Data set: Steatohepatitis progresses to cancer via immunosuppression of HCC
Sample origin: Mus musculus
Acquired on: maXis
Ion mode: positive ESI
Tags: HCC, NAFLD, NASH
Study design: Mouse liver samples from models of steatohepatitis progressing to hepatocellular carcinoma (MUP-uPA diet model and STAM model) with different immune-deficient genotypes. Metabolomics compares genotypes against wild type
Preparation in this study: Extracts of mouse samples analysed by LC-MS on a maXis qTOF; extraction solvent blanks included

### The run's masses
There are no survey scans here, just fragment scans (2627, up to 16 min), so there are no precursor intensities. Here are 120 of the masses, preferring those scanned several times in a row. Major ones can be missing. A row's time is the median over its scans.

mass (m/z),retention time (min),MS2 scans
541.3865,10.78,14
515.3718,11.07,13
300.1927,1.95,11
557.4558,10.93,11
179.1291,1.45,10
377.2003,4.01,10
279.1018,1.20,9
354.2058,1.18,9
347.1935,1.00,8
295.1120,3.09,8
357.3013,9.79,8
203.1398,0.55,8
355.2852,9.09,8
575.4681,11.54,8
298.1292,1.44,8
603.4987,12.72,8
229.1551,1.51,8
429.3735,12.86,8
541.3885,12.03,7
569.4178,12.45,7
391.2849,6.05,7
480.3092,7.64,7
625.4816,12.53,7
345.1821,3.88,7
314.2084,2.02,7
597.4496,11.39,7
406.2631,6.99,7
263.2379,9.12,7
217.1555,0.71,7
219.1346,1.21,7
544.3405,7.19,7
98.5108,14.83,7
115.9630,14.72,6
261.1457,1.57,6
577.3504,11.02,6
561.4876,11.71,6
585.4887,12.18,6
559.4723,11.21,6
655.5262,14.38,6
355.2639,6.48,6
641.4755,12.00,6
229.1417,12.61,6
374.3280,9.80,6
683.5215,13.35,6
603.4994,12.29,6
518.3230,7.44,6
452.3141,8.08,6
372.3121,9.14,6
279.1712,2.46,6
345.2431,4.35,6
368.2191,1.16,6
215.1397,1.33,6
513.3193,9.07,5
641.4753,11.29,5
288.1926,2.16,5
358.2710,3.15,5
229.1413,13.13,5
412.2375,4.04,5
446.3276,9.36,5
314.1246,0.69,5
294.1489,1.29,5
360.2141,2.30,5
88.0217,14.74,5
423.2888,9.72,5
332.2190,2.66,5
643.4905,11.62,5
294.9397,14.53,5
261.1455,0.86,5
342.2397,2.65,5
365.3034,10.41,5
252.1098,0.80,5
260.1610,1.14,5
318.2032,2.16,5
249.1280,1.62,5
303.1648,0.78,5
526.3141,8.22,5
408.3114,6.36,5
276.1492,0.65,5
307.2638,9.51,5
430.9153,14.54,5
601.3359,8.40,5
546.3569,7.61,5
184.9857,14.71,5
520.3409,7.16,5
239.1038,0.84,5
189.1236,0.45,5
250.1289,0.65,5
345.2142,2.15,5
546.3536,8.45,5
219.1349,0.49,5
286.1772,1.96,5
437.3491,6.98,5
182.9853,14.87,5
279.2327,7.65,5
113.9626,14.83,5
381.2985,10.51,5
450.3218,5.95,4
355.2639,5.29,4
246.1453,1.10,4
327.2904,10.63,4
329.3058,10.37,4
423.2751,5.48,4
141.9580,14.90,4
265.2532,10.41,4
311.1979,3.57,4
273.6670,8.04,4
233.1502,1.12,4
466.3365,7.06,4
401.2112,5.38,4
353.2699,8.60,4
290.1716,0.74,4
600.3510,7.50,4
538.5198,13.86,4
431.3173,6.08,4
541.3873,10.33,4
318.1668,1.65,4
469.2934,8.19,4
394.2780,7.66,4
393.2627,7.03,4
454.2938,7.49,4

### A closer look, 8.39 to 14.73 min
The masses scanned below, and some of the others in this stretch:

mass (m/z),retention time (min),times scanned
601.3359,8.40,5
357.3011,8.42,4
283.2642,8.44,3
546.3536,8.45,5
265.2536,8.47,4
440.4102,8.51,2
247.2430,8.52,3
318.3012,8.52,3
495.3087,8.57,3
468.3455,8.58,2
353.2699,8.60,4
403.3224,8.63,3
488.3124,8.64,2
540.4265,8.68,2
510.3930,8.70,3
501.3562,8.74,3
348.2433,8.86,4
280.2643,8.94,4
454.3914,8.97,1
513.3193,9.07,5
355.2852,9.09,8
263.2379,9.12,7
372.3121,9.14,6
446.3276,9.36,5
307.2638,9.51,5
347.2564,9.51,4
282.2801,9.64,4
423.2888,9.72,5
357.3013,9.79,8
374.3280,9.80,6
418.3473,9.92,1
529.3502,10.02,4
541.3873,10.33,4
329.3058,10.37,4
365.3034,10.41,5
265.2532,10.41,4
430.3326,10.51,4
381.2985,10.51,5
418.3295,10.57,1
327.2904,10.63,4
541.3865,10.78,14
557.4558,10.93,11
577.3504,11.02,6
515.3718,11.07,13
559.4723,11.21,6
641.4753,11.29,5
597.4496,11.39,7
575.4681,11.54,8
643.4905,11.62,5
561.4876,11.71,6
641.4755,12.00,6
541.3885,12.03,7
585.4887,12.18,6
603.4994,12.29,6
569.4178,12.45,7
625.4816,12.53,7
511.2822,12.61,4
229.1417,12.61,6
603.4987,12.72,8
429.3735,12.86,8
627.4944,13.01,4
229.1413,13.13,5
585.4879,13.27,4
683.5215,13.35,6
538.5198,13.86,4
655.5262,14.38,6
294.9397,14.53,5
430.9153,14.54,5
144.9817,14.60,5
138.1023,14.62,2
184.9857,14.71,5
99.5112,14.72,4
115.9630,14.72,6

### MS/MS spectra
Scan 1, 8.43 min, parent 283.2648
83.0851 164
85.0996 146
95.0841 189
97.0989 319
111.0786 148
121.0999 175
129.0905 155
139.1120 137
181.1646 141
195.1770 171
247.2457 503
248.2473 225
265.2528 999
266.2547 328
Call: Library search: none. Formula: undetermined. Losses from the precursor: H2O to 265.2528. Small ions: 139.1120 C9H15O+, 83.0851 C6H11+.

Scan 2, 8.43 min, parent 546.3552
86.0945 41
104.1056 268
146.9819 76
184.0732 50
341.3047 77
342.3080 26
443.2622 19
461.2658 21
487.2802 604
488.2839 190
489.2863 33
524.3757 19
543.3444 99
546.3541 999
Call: A weak lead: LPC 18:0, C26H54NO7P, [M+Na]+.
Peak formulas, by exact mass:
  546.3541 C26H54NNaO7P+ (precursor)
  487.2802 C23H45NaO7P+ (loss of C3H9N)
  341.3047 C21H41O3+
  146.9819 C2H5NaO4P+

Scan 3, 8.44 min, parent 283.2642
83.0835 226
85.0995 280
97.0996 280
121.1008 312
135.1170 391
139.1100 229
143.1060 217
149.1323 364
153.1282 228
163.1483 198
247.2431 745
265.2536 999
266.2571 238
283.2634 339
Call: The ion is C18H35O2+. A better scan would help confirm this.

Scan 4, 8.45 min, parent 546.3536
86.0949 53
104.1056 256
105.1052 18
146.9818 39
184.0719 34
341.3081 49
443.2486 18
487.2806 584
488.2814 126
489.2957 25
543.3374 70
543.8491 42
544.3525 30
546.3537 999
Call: A weak lead: LPC 18:0, C26H54NO7P, [M+Na]+.
Peak formulas, by exact mass:
  546.3537 C26H54NNaO7P+ (precursor)
  487.2806 C23H45NaO7P+ (loss of C3H9N)
  146.9818 C2H5NaO4P+

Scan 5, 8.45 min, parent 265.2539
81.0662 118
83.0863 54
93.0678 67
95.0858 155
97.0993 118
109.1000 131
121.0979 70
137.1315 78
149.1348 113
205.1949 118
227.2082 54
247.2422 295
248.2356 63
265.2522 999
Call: The ion is C18H33O+.

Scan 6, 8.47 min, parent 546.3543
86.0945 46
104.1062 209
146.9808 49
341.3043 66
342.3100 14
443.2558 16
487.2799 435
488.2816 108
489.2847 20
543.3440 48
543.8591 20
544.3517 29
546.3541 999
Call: A weak lead: LPC 18:0, C26H54NO7P, [M+Na]+.
Peak formulas, by exact mass:
  487.2799 C23H45NaO7P+ (loss of C3H9N)
  341.3043 C21H41O3+
  146.9808 C2H5NaO4P+
  104.1062 C5H14NO+

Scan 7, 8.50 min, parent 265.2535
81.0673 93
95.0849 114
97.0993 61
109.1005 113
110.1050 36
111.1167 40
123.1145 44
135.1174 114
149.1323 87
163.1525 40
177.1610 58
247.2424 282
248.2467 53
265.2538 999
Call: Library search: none. Formula: undetermined. Losses from the precursor: H2O to 247.2424. Small ions: 149.1323 C11H17+, 111.1167 C8H15+, 109.1005 C8H13+, 95.0849 C7H11+.

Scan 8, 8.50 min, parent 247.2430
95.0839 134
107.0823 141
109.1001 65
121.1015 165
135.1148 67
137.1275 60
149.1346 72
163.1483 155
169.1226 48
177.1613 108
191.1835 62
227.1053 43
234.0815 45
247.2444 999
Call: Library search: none. Formula: undetermined. Small ions: 163.1483 C12H19+, 121.1015 C9H13+.

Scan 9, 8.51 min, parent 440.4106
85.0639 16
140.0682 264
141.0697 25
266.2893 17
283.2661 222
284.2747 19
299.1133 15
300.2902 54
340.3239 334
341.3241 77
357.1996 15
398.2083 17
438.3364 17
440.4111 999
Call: Tentative composition C27H54NO3+. A better scan would help confirm this.

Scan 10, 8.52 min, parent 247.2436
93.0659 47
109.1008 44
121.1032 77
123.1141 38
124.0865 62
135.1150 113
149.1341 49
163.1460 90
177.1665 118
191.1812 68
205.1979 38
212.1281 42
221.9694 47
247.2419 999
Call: The ion is C18H31+. A better scan would help confirm this.

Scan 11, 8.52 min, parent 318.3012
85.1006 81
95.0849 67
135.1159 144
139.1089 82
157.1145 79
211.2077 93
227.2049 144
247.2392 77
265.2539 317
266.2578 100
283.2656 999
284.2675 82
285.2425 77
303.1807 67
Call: Tentative composition C18H40NO3+.

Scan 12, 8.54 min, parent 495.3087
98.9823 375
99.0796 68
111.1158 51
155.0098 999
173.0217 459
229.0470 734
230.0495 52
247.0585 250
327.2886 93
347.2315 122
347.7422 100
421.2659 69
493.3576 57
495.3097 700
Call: Probably LPG O-18:2, C24H47O8P, as [M+H]+.
Peak formulas, by exact mass:
  495.3097 C24H48O8P+ (precursor)
  347.2315 C18H36O4P+
  327.2886 C20H39O3+
  229.0470 C6H14O7P+
  155.0098 C3H8O5P+
  111.1158 C8H15+
  99.0796 C6H11O+

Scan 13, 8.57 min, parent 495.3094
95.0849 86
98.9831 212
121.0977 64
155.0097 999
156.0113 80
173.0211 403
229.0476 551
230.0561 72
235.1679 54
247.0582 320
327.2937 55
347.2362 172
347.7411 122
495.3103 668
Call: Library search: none. Formula: undetermined. Small ions: 95.0849 C7H11+.

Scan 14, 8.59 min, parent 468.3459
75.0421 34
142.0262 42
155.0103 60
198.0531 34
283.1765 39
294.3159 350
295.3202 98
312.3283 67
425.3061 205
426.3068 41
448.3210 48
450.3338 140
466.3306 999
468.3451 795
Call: The ion is C23H51NO6P+. A better scan would help confirm this.

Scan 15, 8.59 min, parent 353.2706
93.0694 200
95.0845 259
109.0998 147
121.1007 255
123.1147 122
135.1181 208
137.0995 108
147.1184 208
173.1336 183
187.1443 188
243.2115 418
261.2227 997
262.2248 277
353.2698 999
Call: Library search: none. Formula: undetermined. Small ions: 121.1007 C9H13+, 95.0845 C7H11+, 93.0694 C7H9+.

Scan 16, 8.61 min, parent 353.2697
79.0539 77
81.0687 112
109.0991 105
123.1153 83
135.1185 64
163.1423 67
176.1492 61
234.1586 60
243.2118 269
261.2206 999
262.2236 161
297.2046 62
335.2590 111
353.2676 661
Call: A weak lead: MG 18:3, C21H36O4, [M+H]+. A better scan would help confirm this.
Peak formulas, by exact mass:
  353.2676 C21H37O4+ (precursor)
  297.2046 C17H29O4+ (loss of C4H8)
  261.2206 C18H29O+ (loss of C3H8O3)
  81.0687 C6H9+
  79.0539 C6H7+

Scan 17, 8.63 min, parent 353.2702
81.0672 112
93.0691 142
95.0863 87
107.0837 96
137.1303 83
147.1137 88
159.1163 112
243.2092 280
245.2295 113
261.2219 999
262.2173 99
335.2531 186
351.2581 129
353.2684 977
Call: A weak lead: MG 18:3, C21H36O4, [M+H]+.
Peak formulas, by exact mass:
  353.2684 C21H37O4+ (precursor)
  261.2219 C18H29O+ (loss of C3H8O3)
  243.2092 C18H27+
  159.1163 C12H15+
  93.0691 C7H9+

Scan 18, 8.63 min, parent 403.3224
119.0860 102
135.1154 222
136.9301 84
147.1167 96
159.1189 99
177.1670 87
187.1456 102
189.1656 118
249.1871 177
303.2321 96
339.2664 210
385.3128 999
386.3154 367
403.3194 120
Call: The ion is C26H43O3+.

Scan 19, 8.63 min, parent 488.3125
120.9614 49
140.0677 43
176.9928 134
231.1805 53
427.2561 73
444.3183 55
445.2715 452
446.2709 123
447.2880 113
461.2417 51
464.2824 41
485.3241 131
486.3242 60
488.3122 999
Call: The ion is C23H48NNaO6P+.

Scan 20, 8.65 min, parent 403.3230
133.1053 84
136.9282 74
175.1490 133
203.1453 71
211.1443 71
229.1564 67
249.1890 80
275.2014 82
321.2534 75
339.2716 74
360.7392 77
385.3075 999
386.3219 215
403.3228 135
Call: Tentative composition C26H43O3+.
Peak formulas, by exact mass:
  403.3228 C26H43O3+ (precursor)
  385.3075 C26H41O2+ (loss of H2O)
  229.1564 C16H21O+

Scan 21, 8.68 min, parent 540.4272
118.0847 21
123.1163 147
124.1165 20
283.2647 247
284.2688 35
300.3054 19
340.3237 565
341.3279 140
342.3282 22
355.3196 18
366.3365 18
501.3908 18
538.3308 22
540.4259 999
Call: Tentative composition C31H58NO6+. A better scan would help confirm this.

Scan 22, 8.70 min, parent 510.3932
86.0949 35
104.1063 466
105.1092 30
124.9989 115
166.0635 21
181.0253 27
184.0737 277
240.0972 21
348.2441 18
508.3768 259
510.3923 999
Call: C26H57NO6P+; most likely C26H56NO6P as [M+H]+. No structure assigned. Class: Glycerophospholipids.
Peak formulas, by exact mass:
  510.3923 C26H57NO6P+ (precursor)
  240.0972 C8H19NO5P+
  184.0737 C5H15NO4P+
  181.0253 C5H10O5P+
  124.9989 C2H6O4P+
  104.1063 C5H14NO+

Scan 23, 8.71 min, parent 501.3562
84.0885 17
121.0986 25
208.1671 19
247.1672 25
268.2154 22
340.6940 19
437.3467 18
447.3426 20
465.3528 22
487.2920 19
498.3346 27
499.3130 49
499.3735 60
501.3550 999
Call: Tentative composition C29H50NaO5+. Another ion of the same compound would help confirm this.

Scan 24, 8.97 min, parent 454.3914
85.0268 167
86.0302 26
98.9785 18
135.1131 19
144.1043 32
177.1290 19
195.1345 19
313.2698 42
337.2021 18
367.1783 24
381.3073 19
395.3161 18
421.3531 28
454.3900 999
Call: The ion is C27H52NO4+. A better scan would help confirm this.

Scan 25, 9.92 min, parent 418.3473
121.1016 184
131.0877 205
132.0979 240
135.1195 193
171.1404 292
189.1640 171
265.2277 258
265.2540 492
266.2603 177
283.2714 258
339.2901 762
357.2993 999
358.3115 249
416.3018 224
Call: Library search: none. Formula: undetermined. Small ions: 121.1016 C9H13+.

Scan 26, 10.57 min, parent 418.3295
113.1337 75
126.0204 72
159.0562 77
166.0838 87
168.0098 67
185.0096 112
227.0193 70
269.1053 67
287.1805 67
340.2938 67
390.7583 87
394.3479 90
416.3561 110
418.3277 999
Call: Tentative composition C26H44NO3+. A better scan would help confirm this.

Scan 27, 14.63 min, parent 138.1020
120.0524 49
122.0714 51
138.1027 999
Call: C7H12N3+; most likely C7H11N3 as [M+H]+. No structure assigned. A better scan would help confirm this.
Possible structures for C7H11N3 [M+H]+ (probability):
  0.30 2,4,6-triaminotoluene, Cc1c(N)cc(N)cc1N
  0.03 (2-propan-2-yl-1H-imidazol-5-yl)methanimine, CC(C)c1ncc(C=N)[nH]1
  0.67 not listed
Peak formulas, by exact mass:
  138.1027 C7H12N3+ (precursor)
  122.0714 C6H8N3+ (loss of CH4)

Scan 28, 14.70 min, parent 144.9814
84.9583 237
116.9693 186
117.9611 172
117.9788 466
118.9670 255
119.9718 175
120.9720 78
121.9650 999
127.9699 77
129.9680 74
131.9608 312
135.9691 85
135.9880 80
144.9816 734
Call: Likely inorganic or metal-containing ion.

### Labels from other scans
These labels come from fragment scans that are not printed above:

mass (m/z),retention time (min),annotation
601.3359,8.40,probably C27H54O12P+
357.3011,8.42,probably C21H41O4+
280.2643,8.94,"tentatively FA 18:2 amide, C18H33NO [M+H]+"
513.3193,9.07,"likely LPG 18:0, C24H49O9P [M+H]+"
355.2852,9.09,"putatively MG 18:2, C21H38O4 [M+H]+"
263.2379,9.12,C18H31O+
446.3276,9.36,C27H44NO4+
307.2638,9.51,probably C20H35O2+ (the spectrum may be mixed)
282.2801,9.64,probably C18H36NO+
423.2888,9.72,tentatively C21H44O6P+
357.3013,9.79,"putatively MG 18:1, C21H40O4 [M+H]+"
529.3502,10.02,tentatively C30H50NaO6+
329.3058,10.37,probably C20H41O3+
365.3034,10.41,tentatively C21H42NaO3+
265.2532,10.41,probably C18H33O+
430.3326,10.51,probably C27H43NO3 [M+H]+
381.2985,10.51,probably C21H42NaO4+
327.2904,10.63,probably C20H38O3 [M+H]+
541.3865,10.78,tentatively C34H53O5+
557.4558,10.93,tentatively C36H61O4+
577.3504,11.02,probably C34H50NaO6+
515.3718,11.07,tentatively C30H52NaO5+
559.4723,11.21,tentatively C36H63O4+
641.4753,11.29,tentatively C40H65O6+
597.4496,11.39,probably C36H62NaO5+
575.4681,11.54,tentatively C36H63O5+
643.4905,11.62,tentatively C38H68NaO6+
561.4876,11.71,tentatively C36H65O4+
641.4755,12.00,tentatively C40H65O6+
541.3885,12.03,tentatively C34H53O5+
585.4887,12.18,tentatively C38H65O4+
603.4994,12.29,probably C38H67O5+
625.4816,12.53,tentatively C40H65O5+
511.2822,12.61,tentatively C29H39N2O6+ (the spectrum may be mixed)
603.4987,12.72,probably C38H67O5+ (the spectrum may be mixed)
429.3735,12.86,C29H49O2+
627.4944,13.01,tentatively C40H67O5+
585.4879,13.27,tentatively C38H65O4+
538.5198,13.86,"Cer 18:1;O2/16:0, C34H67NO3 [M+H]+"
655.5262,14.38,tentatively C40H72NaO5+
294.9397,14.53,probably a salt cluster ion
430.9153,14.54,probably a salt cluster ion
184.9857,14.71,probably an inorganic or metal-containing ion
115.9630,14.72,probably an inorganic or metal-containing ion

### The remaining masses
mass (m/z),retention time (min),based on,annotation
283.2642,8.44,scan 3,probably C18H35O2+
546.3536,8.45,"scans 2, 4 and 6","tentatively LPC 18:0, C26H54NO7P [M+Na]+"
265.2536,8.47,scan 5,probably C18H33O+
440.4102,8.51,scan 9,tentatively C27H54NO3+
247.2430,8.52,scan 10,probably C18H31+
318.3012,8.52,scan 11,tentatively C18H40NO3+
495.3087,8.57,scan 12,"likely LPG O-18:2, C24H47O8P [M+H]+"
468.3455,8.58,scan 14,probably C23H51NO6P+
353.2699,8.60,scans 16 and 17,"tentatively MG 18:3, C21H36O4 [M+H]+"
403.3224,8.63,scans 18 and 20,probably C26H43O3+
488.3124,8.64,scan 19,probably C23H48NNaO6P+
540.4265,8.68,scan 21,tentatively C31H58NO6+
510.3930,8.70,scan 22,probably C26H56NO6P [M+H]+
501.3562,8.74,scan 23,tentatively C29H50NaO5+
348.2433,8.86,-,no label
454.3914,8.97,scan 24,probably C27H52NO4+
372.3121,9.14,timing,probably [M+NH4]+ of the molecule that gives 355.2852 (putatively MG 18:2)
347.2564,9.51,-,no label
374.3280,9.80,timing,probably [M+NH4]+ of the molecule that gives 357.3013 (putatively MG 18:1)
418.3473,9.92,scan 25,no label
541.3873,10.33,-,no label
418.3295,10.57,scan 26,tentatively C26H44NO3+
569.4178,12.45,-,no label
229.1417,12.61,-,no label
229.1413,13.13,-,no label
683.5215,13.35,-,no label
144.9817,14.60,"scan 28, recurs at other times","probably an inorganic or metal-containing ion (perhaps background, or a peak's tail)"
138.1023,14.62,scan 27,probably C7H11N3 [M+H]+
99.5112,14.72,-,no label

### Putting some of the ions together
- At 9.09 min, 2 masses probably come from one molecule, putatively MG 18:2 (C21H38O4): 355.2852 [M+H]+ and 372.3121 [M+NH4]+.
- At 9.79 min, 2 masses probably come from one molecule, putatively MG 18:1 (C21H40O4): 357.3013 [M+H]+ and 374.3280 [M+NH4]+.